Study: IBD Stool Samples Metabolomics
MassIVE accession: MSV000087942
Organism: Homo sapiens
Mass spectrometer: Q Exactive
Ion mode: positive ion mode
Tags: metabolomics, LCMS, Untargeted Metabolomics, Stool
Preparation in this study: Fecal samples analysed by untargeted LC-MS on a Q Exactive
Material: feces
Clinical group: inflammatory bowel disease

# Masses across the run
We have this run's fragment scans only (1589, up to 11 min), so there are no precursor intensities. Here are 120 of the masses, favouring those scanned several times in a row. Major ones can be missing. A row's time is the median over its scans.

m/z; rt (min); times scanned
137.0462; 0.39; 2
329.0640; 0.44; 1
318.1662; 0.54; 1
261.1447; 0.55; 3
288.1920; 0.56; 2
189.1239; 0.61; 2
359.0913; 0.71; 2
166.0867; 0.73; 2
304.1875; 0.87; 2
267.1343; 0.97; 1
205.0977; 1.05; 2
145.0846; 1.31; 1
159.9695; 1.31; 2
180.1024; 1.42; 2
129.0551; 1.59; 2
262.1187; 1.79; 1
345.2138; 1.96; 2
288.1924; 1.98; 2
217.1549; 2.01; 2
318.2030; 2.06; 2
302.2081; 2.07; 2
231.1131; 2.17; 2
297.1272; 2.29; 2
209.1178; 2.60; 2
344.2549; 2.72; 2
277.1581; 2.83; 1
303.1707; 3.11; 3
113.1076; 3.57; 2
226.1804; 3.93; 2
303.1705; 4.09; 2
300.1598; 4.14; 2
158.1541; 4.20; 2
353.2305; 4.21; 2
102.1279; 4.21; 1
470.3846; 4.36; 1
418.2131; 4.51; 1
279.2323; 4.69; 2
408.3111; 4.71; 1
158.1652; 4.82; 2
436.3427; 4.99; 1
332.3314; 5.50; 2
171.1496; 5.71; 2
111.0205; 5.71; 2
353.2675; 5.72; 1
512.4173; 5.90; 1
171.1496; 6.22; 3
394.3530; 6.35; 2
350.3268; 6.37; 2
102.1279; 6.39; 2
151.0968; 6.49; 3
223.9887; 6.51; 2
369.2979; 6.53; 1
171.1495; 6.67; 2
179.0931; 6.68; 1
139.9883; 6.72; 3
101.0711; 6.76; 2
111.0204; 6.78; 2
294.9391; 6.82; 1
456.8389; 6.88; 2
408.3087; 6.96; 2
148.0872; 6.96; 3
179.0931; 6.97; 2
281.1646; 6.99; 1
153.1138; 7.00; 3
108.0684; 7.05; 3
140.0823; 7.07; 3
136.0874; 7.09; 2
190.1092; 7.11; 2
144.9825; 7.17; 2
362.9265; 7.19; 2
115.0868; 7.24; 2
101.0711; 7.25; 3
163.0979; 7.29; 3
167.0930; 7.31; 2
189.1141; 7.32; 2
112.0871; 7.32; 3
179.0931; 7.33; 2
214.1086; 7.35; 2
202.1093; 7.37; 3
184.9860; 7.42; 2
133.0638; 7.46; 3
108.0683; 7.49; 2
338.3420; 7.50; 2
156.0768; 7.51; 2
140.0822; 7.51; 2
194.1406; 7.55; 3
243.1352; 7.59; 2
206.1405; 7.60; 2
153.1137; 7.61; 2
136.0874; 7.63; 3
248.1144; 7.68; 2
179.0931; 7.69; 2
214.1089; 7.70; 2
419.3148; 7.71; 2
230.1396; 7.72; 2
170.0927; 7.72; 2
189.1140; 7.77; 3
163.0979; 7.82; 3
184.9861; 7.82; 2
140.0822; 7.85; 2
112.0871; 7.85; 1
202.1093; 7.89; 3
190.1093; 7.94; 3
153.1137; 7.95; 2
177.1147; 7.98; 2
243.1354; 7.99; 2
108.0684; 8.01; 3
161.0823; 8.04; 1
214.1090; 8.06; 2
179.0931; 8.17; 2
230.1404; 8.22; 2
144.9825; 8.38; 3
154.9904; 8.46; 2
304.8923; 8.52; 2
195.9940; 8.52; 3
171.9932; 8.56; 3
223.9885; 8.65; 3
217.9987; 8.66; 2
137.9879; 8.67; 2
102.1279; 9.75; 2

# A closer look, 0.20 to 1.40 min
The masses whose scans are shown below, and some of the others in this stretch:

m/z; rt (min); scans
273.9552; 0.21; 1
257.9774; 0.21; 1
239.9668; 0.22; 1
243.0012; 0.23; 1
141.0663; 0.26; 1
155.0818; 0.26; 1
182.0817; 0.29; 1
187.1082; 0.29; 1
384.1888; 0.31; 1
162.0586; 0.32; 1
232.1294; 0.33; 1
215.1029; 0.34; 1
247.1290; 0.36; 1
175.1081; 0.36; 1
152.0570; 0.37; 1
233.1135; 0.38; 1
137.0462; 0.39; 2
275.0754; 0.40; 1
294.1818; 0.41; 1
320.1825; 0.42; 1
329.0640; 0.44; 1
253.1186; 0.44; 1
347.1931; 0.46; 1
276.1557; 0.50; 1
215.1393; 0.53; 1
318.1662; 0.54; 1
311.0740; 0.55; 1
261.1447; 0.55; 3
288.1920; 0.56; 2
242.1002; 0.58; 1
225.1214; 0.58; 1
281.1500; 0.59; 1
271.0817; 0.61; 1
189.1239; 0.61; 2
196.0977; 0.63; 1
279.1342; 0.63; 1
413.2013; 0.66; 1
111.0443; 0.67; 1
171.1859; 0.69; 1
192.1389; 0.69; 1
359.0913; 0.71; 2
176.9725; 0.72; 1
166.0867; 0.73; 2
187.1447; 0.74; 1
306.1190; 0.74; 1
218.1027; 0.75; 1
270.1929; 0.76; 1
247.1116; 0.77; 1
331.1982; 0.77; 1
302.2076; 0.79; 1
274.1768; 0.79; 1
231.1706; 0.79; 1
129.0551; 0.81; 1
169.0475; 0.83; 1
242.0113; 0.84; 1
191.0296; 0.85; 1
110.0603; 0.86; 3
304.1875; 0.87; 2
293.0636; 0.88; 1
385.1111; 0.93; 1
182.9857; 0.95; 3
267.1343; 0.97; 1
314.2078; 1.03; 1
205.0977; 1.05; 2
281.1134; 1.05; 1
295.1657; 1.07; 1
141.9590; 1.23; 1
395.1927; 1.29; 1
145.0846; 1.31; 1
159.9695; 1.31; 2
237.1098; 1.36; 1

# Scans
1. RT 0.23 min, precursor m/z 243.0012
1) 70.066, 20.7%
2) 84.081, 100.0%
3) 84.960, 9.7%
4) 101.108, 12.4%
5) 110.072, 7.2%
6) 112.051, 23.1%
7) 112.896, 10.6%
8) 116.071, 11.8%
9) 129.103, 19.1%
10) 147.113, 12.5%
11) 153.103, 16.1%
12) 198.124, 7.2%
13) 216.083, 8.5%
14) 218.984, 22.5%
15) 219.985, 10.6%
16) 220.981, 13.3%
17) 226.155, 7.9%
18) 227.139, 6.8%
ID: No confident formula. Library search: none.

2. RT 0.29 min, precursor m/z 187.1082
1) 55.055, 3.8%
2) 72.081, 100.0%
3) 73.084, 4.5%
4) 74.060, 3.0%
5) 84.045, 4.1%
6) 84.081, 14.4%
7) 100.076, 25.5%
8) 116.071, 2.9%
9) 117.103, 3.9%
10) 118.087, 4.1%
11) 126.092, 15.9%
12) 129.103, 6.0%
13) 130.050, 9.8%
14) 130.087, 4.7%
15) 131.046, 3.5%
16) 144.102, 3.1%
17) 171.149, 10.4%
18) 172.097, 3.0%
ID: Tentative composition C8H15N2O3+. Confidence 0.70. Class: Carboxylic acids and derivatives. Possibly formed in the source.
Fragment ions: 130.087 C6H12NO2+ (C2H3NO lost); 130.050 C5H8NO3+ (C3H7N lost); 129.103 C6H13N2O+ (C2H2O2 lost); 126.092 C7H12NO+ (CH3NO2 lost); 118.087 C5H12NO2+ (C3H3NO lost); 100.076 C5H10NO+ (C3H5NO2 lost); 84.081 C5H10N+; 84.045 C4H6NO+; 72.081 C4H10N+

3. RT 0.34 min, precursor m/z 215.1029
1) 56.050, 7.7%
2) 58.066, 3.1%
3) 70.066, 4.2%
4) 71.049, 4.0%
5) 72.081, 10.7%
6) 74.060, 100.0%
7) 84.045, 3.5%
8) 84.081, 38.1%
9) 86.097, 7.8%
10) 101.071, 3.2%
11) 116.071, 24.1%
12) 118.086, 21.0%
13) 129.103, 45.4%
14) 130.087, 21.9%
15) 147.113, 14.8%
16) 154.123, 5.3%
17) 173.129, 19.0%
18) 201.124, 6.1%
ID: Likely formula C9H14N2O4 ([M+H]+, ion C9H15N2O4+). Confidence 0.75. Class: Carboxylic acids and derivatives.
Fragment ions: 130.087 C6H12NO2+ (C3H3NO2 lost); 129.103 C6H13N2O+ (C3H2O3 lost); 118.086 C5H12NO2+ (C4H3NO2 lost); 116.071 C5H10NO2+ (C4H5NO2 lost); 86.097 C5H12N+; 84.081 C5H10N+; 74.060 C3H8NO+; 72.081 C4H10N+; 71.049 C4H7O+; 70.066 C4H8N+; 56.050 C3H6N+

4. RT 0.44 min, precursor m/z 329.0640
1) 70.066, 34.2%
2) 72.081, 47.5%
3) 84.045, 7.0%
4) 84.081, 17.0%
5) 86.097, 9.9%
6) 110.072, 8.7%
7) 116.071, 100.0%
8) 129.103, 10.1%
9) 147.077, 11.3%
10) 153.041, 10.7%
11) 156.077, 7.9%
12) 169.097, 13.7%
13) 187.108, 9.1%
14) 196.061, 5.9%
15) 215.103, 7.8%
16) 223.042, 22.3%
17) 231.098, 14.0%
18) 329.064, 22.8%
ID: Fragments with one fitting formula: 169.097 C8H13N2O2+, 156.077 C6H10N3O2+, 147.077 C5H11N2O3+, 129.103 C6H13N2O+, 116.071 C5H10NO2+, 110.072 C5H8N3+, 86.097 C5H12N+, 84.081 C5H10N+, 84.045 C4H6NO+, 72.081 C4H10N+, 70.066 C4H8N+. Commonly read as 84.081 (lysine or pipecolate immonium), 70.066 (proline immonium), though other structures fit. No confident formula. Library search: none.

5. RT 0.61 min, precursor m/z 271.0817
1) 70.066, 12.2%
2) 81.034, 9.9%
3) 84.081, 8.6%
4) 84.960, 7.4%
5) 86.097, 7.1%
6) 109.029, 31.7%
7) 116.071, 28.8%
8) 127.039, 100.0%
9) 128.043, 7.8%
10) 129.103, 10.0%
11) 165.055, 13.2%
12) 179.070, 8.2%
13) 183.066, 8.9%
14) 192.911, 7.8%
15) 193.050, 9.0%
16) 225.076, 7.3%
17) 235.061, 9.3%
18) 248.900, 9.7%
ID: Losses from the precursor: C6H10O5 to 109.029. Fragments with one fitting formula: 127.039 C6H7O3+, 116.071 C5H10NO2+, 109.029 C6H5O2+, 84.081 C5H10N+, 81.034 C5H5O+, 70.066 C4H8N+. No confident formula. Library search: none.

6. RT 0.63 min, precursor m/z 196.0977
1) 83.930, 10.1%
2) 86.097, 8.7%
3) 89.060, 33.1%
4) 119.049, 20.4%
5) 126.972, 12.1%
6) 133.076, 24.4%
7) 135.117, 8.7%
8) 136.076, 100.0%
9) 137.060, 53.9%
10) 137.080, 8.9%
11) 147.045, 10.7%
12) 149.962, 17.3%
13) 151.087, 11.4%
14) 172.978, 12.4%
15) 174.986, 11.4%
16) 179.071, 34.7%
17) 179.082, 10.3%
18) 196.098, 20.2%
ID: Composition C10H14NO3+; not identified further. This scan alone may not settle the call. Confidence 0.97.
Ranked candidates for C10H13NO3 [M+H]+: 24% Tyrosine methyl ester, COC(=O)C(N)Cc1ccc(O)cc1; 76% not listed
Fragment ions: 196.098 precursor; 179.071 C10H11O3+ (NH3 lost); 147.045 C9H7O2+; 137.060 C8H9O2+ (C2H5NO lost); 136.076 C8H10NO+ (C2H4O2 lost); 119.049 C8H7O+ (C2H7NO2 lost); 89.060 C4H9O2+

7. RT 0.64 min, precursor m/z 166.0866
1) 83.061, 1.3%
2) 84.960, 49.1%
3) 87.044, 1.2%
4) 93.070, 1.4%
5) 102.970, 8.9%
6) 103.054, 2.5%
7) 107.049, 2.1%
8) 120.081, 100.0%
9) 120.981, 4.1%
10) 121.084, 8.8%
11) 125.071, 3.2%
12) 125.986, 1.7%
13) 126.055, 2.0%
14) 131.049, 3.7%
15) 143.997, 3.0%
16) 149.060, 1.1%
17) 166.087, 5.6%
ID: Likely Phenylalanine, NC(Cc1ccccc1)C(=O)O (C9H11NO2, [M+H]+). Confidence 0.88. Class: Carboxylic acids and derivatives.
Ranked candidates for C9H11NO2 [M+H]+: 88% Phenylalanine, NC(Cc1ccccc1)C(=O)O; 12% not listed
Fragment ions: 166.087 precursor; 120.081 C8H10N+ phenylalanine immonium

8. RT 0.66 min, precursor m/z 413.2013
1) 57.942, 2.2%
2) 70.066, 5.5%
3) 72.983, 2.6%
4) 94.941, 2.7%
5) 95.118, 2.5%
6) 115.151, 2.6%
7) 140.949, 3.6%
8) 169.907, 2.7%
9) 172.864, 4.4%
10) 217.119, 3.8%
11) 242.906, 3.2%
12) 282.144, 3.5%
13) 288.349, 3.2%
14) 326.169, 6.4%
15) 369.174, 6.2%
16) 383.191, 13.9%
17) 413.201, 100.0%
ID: Tentative composition C16H30N4NaO7+. This scan alone may not settle the call. Confidence 0.74.
Fragment ions: 413.201 precursor; 383.191 C15H28N4NaO6+ (CH2O lost); 369.174 C14H26N4NaO6+ (C2H4O lost); 326.169 C13H25N3NaO5+ (C3H5NO2 lost); 217.119 C9H17N2O4+; 70.066 C4H8N+

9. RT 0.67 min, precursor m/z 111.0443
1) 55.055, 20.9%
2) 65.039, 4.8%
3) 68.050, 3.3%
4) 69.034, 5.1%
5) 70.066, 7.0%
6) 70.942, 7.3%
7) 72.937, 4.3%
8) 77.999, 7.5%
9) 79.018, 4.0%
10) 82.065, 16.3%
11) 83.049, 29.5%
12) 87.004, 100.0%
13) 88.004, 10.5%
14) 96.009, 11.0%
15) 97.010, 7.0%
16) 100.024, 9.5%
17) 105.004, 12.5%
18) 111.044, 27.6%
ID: Composition C6H7O2+; not identified further. Possibly formed in the source.

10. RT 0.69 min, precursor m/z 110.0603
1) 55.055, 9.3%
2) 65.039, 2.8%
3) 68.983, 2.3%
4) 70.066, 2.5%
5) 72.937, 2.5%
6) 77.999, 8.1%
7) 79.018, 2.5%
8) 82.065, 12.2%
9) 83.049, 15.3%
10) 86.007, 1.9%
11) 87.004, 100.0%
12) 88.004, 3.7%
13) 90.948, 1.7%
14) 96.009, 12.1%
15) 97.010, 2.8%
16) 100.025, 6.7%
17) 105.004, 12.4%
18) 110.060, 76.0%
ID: Tentative composition C6H8NO+. This scan alone may not settle the call. Some main peaks are unassigned, so the spectrum may be mixed.

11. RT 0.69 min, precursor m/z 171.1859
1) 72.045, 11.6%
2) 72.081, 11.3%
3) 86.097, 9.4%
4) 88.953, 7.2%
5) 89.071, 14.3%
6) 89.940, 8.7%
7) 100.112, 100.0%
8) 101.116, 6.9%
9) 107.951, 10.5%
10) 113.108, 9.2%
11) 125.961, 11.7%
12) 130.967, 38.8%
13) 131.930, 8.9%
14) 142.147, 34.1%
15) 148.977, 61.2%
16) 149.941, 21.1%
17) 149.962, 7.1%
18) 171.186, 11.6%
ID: Likely formula C10H22N2 ([M+H]+, ion C10H23N2+).

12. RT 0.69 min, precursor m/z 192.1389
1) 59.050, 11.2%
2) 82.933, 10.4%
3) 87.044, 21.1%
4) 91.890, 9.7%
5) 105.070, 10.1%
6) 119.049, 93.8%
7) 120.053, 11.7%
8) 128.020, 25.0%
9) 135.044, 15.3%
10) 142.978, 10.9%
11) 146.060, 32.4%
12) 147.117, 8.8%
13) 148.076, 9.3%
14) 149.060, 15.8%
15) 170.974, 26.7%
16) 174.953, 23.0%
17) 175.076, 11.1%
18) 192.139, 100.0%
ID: Composition C12H18NO+; not identified further.

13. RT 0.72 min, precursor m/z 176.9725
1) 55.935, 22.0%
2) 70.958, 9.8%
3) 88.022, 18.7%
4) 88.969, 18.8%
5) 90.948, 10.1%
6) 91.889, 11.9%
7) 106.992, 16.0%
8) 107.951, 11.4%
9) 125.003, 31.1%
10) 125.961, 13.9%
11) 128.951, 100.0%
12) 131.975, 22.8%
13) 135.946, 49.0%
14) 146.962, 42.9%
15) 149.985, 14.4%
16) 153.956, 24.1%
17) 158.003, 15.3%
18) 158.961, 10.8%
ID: Likely inorganic or metal-containing ion. Confidence 0.80.

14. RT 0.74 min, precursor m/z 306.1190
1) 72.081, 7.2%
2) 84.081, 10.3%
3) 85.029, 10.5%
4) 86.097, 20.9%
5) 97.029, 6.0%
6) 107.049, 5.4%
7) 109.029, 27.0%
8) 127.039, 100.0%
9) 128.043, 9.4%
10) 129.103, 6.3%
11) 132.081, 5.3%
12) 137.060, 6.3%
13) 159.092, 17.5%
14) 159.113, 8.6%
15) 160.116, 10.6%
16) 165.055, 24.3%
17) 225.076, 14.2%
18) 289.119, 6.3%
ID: Tentative composition C12H20NO8+. Confidence 0.53.
Fragment ions: 225.076 C11H13O5+; 165.055 C9H9O3+; 137.060 C8H9O2+; 127.039 C6H7O3+; 109.029 C6H5O2+; 107.049 C7H7O+; 97.029 C5H5O2+; 85.029 C4H5O2+

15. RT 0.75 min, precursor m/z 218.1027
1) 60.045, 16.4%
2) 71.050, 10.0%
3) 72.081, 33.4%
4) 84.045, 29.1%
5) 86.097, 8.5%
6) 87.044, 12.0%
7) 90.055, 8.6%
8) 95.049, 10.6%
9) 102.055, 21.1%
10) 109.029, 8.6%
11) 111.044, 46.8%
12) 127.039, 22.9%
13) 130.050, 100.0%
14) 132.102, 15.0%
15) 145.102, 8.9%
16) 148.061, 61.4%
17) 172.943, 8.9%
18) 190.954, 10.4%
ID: [M+H]+ of C9H15NO5; best candidate, uncertain: 2-(butanoylamino)pentanedioic acid, CCCC(=O)NC(CCC(=O)O)C(=O)O. Confidence 0.55. Class: Carboxylic acids and derivatives.
Ranked candidates for C9H15NO5 [M+H]+: 55% 2-(butanoylamino)pentanedioic acid, CCCC(=O)NC(CCC(=O)O)C(=O)O; 45% not listed
Fragment ions: 148.061 C5H10NO4+ (C4H6O lost); 132.102 C6H14NO2+ (C3H2O3 lost); 130.050 C5H8NO3+ (C4H8O2 lost); 127.039 C6H7O3+ (C3H9NO2 lost); 111.044 C6H7O2+; 109.029 C6H5O2+; 102.055 C4H8NO2+; 95.049 C6H7O+; 90.055 C3H8NO2+; 87.044 C4H7O2+; 86.097 C5H12N+; 84.045 C4H6NO+; 72.081 C4H10N+; 71.050 C4H7O+; 60.045 C2H6NO+

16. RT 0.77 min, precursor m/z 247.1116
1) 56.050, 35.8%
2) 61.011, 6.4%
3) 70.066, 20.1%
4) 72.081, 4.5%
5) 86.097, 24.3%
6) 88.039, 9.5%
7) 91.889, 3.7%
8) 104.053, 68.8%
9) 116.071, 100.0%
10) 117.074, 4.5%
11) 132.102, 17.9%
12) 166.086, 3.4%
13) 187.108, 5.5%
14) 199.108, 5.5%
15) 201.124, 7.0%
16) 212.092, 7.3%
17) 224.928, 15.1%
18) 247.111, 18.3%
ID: Likely Methionylproline, CSCCC(N)C(=O)N1CCCC1C(=O)O or a close isomer (C10H18N2O3S, [M+H]+). Confidence 0.74.
Fragment ions: 247.111 precursor; 201.124 C9H17N2O3+ (CH2S lost); 199.108 C9H15N2O3+ (CH4S lost); 187.108 C8H15N2O3+ (C2H4S lost); 132.102 C6H14NO2+; 116.071 C5H10NO2+; 104.053 C4H10NS+; 88.039 C3H6NO2+; 86.097 C5H12N+; 72.081 C4H10N+; 70.066 C4H8N+; 61.011 C2H5S+; 56.050 C3H6N+

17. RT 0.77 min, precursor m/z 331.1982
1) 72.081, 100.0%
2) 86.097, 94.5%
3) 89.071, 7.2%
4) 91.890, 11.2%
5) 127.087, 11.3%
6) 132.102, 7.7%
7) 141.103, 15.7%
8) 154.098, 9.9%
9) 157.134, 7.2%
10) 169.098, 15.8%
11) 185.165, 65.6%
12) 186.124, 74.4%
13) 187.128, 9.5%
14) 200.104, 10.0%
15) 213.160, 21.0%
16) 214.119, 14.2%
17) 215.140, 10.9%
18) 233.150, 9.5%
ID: [M+H]+ of C14H26N4O5; a weak lead is Asn-Val-Val, CC(C)C(NC(=O)C(NC(=O)C(N)CC(N)=O)C(C)C)C(=O)O or something close to it. Confidence 0.52. Class: Polypeptides.
Ranked candidates for C14H26N4O5 [M+H]+: 37% Asn-Val-Val, CC(C)C(NC(=O)C(NC(=O)C(N)CC(N)=O)C(C)C)C(=O)O; 63% not listed
Fragment ions: 233.150 C10H21N2O4+ (C4H6N2O lost); 215.140 C10H19N2O3+; 214.119 C9H16N3O3+; 213.160 C11H21N2O2+; 200.104 C8H14N3O3+; 186.124 C8H16N3O2+; 185.165 C10H21N2O+; 169.098 C8H13N2O2+; 157.134 C8H17N2O+; 154.098 C7H12N3O+; 141.103 C7H13N2O+; 132.102 C6H14NO2+; 127.087 C6H11N2O+; 89.071 C3H9N2O+; 86.097 C5H12N+; 72.081 C4H10N+

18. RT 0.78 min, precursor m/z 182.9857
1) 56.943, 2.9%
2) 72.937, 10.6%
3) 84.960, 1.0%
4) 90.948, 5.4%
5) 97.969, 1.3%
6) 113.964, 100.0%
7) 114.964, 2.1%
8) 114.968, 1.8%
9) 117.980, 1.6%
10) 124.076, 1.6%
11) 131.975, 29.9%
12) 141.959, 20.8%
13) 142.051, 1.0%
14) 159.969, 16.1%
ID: Likely inorganic or metal-containing ion. Confidence 0.80.

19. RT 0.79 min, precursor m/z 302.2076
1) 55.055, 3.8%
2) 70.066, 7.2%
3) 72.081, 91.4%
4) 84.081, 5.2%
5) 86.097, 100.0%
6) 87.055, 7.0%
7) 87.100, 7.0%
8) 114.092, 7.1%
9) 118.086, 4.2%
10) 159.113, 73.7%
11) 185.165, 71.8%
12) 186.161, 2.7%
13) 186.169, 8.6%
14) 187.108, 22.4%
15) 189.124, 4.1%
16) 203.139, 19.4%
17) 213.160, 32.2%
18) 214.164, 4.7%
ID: [M+H]+ of C14H27N3O4; a weak lead is Val-Ala-Ile, CCC(C)C(NC(=O)C(C)NC(=O)C(N)C(C)C)C(=O)O or something close to it. Confidence 0.51. Class: Polypeptides.
Fragment ions: 213.160 C11H21N2O2+ (C3H7NO2 lost); 203.139 C9H19N2O3+ (C5H9NO lost); 189.124 C8H17N2O3+; 187.108 C8H15N2O3+; 185.165 C10H21N2O+; 159.113 C7H15N2O2+; 118.086 C5H12NO2+; 114.092 C6H12NO+; 87.055 C3H7N2O+; 86.097 C5H12N+; 84.081 C5H10N+; 72.081 C4H10N+; 70.066 C4H8N+

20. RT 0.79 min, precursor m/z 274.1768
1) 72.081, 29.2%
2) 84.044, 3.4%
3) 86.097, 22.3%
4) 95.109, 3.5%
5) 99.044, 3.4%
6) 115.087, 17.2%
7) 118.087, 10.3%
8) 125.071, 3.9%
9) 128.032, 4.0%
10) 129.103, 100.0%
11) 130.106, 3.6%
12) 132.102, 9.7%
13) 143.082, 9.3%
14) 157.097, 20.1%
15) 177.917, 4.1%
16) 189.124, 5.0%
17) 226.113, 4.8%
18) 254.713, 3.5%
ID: [M+H]+ of C12H23N3O4; a weak lead is Gly-Val-Val, CC(C)C(NC(=O)C(NC(=O)CN)C(C)C)C(=O)O or something close to it. Confidence 0.55.
Fragment ions: 189.124 C8H17N2O3+ (C4H7NO lost); 157.097 C7H13N2O2+; 143.082 C6H11N2O2+; 132.102 C6H14NO2+; 129.103 C6H13N2O+; 118.087 C5H12NO2+; 115.087 C5H11N2O+; 86.097 C5H12N+; 72.081 C4H10N+

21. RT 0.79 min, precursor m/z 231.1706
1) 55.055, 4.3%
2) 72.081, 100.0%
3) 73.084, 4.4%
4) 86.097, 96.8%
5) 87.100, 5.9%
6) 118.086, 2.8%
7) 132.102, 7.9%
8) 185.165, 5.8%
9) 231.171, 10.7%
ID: Likely formula C11H22N2O3 ([M+H]+, ion C11H23N2O3+). Confidence 0.97.
Ranked candidates for C11H22N2O3 [M+H]+: 13% Valylleucine, CC(C)CC(NC(=O)C(N)C(C)C)C(=O)O; 9% ValylIsoleucine, CCC(C)C(NC(=O)C(N)C(C)C)C(=O)O; 78% not listed
Fragment ions: 231.171 precursor; 185.165 C10H21N2O+ (CH2O2 lost); 132.102 C6H14NO2+ (C5H9NO lost); 86.097 C5H12N+; 72.081 C4H10N+; 55.055 C4H7+

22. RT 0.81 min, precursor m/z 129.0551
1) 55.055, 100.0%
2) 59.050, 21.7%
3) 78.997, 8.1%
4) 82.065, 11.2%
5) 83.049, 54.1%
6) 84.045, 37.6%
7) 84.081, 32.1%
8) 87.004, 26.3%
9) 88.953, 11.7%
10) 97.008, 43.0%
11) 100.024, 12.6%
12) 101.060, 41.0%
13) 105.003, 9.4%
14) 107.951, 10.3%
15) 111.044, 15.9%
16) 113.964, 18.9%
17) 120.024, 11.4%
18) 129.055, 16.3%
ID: Losses from the precursor: H2O to 111.044, CO to 101.060, CH2O2 to 83.049, C2H2O3 to 55.055. Fragments with one fitting formula: 111.044 C6H7O2+, 101.060 C5H9O2+, 84.045 C4H6NO+, 83.049 C5H7O+, 59.050 C3H7O+, 55.055 C4H7+. Commonly read as 84.045 (glutamate or glutamine fragment), though other structures fit. No confident formula. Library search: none.

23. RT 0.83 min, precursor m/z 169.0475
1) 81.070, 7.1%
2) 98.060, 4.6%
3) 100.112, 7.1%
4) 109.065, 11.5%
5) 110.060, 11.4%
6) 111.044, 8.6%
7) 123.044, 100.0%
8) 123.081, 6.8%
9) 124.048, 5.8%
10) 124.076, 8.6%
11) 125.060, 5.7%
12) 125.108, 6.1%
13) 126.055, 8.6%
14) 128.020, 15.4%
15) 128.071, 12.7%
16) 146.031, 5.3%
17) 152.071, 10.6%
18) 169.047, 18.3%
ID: Tentative composition C6H10NaO4+. This scan alone may not settle the call.

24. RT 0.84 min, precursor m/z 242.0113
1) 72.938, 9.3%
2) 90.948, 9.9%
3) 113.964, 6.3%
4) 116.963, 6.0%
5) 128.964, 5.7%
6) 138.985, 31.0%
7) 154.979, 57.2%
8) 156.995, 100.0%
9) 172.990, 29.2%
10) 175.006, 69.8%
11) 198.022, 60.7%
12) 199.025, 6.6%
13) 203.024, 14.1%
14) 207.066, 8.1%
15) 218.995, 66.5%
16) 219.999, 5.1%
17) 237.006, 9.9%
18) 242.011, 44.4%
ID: Likely iron adduct ion: FeC8H12NO4+. Confidence 0.91.

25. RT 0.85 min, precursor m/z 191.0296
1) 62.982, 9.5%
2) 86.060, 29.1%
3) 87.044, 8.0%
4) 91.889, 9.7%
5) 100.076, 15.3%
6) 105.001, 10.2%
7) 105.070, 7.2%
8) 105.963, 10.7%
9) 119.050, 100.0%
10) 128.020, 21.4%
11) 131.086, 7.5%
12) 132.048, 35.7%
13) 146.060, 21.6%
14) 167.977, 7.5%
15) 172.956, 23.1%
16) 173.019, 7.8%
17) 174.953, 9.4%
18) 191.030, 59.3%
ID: No confident formula. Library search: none.

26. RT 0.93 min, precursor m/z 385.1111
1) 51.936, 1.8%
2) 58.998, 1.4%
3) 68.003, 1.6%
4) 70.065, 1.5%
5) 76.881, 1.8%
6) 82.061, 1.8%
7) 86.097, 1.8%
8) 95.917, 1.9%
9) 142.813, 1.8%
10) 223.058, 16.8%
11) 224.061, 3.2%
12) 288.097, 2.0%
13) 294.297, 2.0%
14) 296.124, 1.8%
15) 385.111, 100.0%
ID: Losses from the precursor: C6H10O5 to 223.058. Fragments with one fitting formula: 86.097 C5H12N+, 70.065 C4H8N+. No confident formula. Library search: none.

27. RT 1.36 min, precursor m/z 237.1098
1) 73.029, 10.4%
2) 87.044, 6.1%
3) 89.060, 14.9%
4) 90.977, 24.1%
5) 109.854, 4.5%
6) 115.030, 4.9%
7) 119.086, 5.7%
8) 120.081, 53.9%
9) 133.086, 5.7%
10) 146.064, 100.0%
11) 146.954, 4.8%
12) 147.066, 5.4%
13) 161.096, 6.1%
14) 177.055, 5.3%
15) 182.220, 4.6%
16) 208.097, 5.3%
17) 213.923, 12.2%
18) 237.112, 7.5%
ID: Fragments with one fitting formula: 133.086 C6H13O3+, 120.081 C8H10N+, 89.060 C4H9O2+, 87.044 C4H7O2+, 73.029 C3H5O2+. Commonly read as 120.081 (phenylalanine immonium), though other structures fit. No confident formula. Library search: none.

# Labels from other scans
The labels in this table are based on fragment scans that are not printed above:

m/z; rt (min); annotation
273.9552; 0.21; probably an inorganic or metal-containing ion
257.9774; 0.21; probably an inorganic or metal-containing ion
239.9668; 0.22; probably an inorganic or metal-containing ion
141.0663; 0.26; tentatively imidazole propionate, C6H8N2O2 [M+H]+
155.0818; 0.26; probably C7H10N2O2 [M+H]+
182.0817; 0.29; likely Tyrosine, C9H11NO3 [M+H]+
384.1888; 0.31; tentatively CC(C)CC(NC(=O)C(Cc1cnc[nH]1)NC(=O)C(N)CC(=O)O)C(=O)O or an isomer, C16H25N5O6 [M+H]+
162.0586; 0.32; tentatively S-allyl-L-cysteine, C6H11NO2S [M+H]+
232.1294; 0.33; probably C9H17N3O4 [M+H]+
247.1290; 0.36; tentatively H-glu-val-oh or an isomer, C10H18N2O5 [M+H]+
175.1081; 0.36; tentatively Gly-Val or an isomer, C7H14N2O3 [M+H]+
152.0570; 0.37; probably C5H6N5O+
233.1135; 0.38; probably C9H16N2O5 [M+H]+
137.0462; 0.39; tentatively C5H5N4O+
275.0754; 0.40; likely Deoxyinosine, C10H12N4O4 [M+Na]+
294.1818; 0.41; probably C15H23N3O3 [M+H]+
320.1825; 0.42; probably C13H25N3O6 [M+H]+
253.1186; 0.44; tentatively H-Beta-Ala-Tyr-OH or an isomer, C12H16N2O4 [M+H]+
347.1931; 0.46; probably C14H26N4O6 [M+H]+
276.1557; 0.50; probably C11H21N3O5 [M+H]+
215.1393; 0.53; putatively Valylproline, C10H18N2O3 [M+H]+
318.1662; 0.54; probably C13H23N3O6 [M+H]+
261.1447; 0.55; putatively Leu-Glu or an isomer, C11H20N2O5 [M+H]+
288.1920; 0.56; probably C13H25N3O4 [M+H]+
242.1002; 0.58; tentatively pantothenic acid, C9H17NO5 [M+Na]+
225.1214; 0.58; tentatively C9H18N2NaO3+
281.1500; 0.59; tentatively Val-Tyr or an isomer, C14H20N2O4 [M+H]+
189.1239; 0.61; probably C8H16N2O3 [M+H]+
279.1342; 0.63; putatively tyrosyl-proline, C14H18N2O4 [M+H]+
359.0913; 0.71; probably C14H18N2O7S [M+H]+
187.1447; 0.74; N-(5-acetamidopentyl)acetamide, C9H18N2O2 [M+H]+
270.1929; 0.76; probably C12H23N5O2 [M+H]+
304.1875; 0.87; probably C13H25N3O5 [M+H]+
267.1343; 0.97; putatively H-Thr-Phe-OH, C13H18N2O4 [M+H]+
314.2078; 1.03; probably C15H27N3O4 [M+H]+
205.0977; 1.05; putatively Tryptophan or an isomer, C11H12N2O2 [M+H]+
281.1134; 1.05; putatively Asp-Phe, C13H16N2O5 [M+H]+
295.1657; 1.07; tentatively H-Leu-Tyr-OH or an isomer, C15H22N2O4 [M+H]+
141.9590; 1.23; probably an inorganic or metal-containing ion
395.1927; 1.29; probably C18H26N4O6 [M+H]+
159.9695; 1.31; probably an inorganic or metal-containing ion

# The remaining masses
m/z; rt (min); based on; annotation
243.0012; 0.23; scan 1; no label
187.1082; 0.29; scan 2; tentatively C8H15N2O3+
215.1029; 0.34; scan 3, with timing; probably [M+H-NH3]+ of the molecule that gives 232.1294 (C9H17N3O4)
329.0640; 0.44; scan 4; no label
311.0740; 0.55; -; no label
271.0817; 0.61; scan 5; no label
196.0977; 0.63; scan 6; probably C10H14NO3+
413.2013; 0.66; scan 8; tentatively C16H30N4NaO7+
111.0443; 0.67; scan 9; probably C6H7O2+
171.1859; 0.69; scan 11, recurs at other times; probably C10H22N2 [M+H]+ (perhaps background, or a peak's tail)
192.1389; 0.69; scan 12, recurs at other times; probably C12H18NO+ (perhaps background, or a peak's tail)
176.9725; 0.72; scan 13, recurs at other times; probably an inorganic or metal-containing ion (perhaps background, or a peak's tail)
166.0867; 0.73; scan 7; likely Phenylalanine, C9H11NO2 [M+H]+
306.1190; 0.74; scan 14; tentatively C12H20NO8+
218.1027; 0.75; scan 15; tentatively 2-(butanoylamino)pentanedioic acid, C9H15NO5 [M+H]+
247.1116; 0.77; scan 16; likely Methionylproline or an isomer, C10H18N2O3S [M+H]+
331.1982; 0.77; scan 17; tentatively Asn-Val-Val or an isomer, C14H26N4O5 [M+H]+
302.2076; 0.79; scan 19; tentatively Val-Ala-Ile or an isomer, C14H27N3O4 [M+H]+
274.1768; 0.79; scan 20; tentatively Gly-Val-Val or an isomer, C12H23N3O4 [M+H]+
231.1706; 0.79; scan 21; probably C11H22N2O3 [M+H]+
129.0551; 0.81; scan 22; no label
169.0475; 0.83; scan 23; tentatively C6H10NaO4+
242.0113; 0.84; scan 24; probably an iron adduct ion
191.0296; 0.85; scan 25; no label
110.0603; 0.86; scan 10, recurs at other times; tentatively C6H8NO+ (the spectrum may be mixed) (perhaps background, or a peak's tail)
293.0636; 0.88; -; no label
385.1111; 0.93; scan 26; no label
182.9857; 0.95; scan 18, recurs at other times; probably an inorganic or metal-containing ion (perhaps background, or a peak's tail)
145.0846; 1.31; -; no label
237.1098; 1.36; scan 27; no label

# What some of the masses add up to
- At 0.33 min, 2 masses probably come from one molecule, C9H17N3O4: 232.1294 [M+H]+ and 215.1029 [M+H-NH3]+.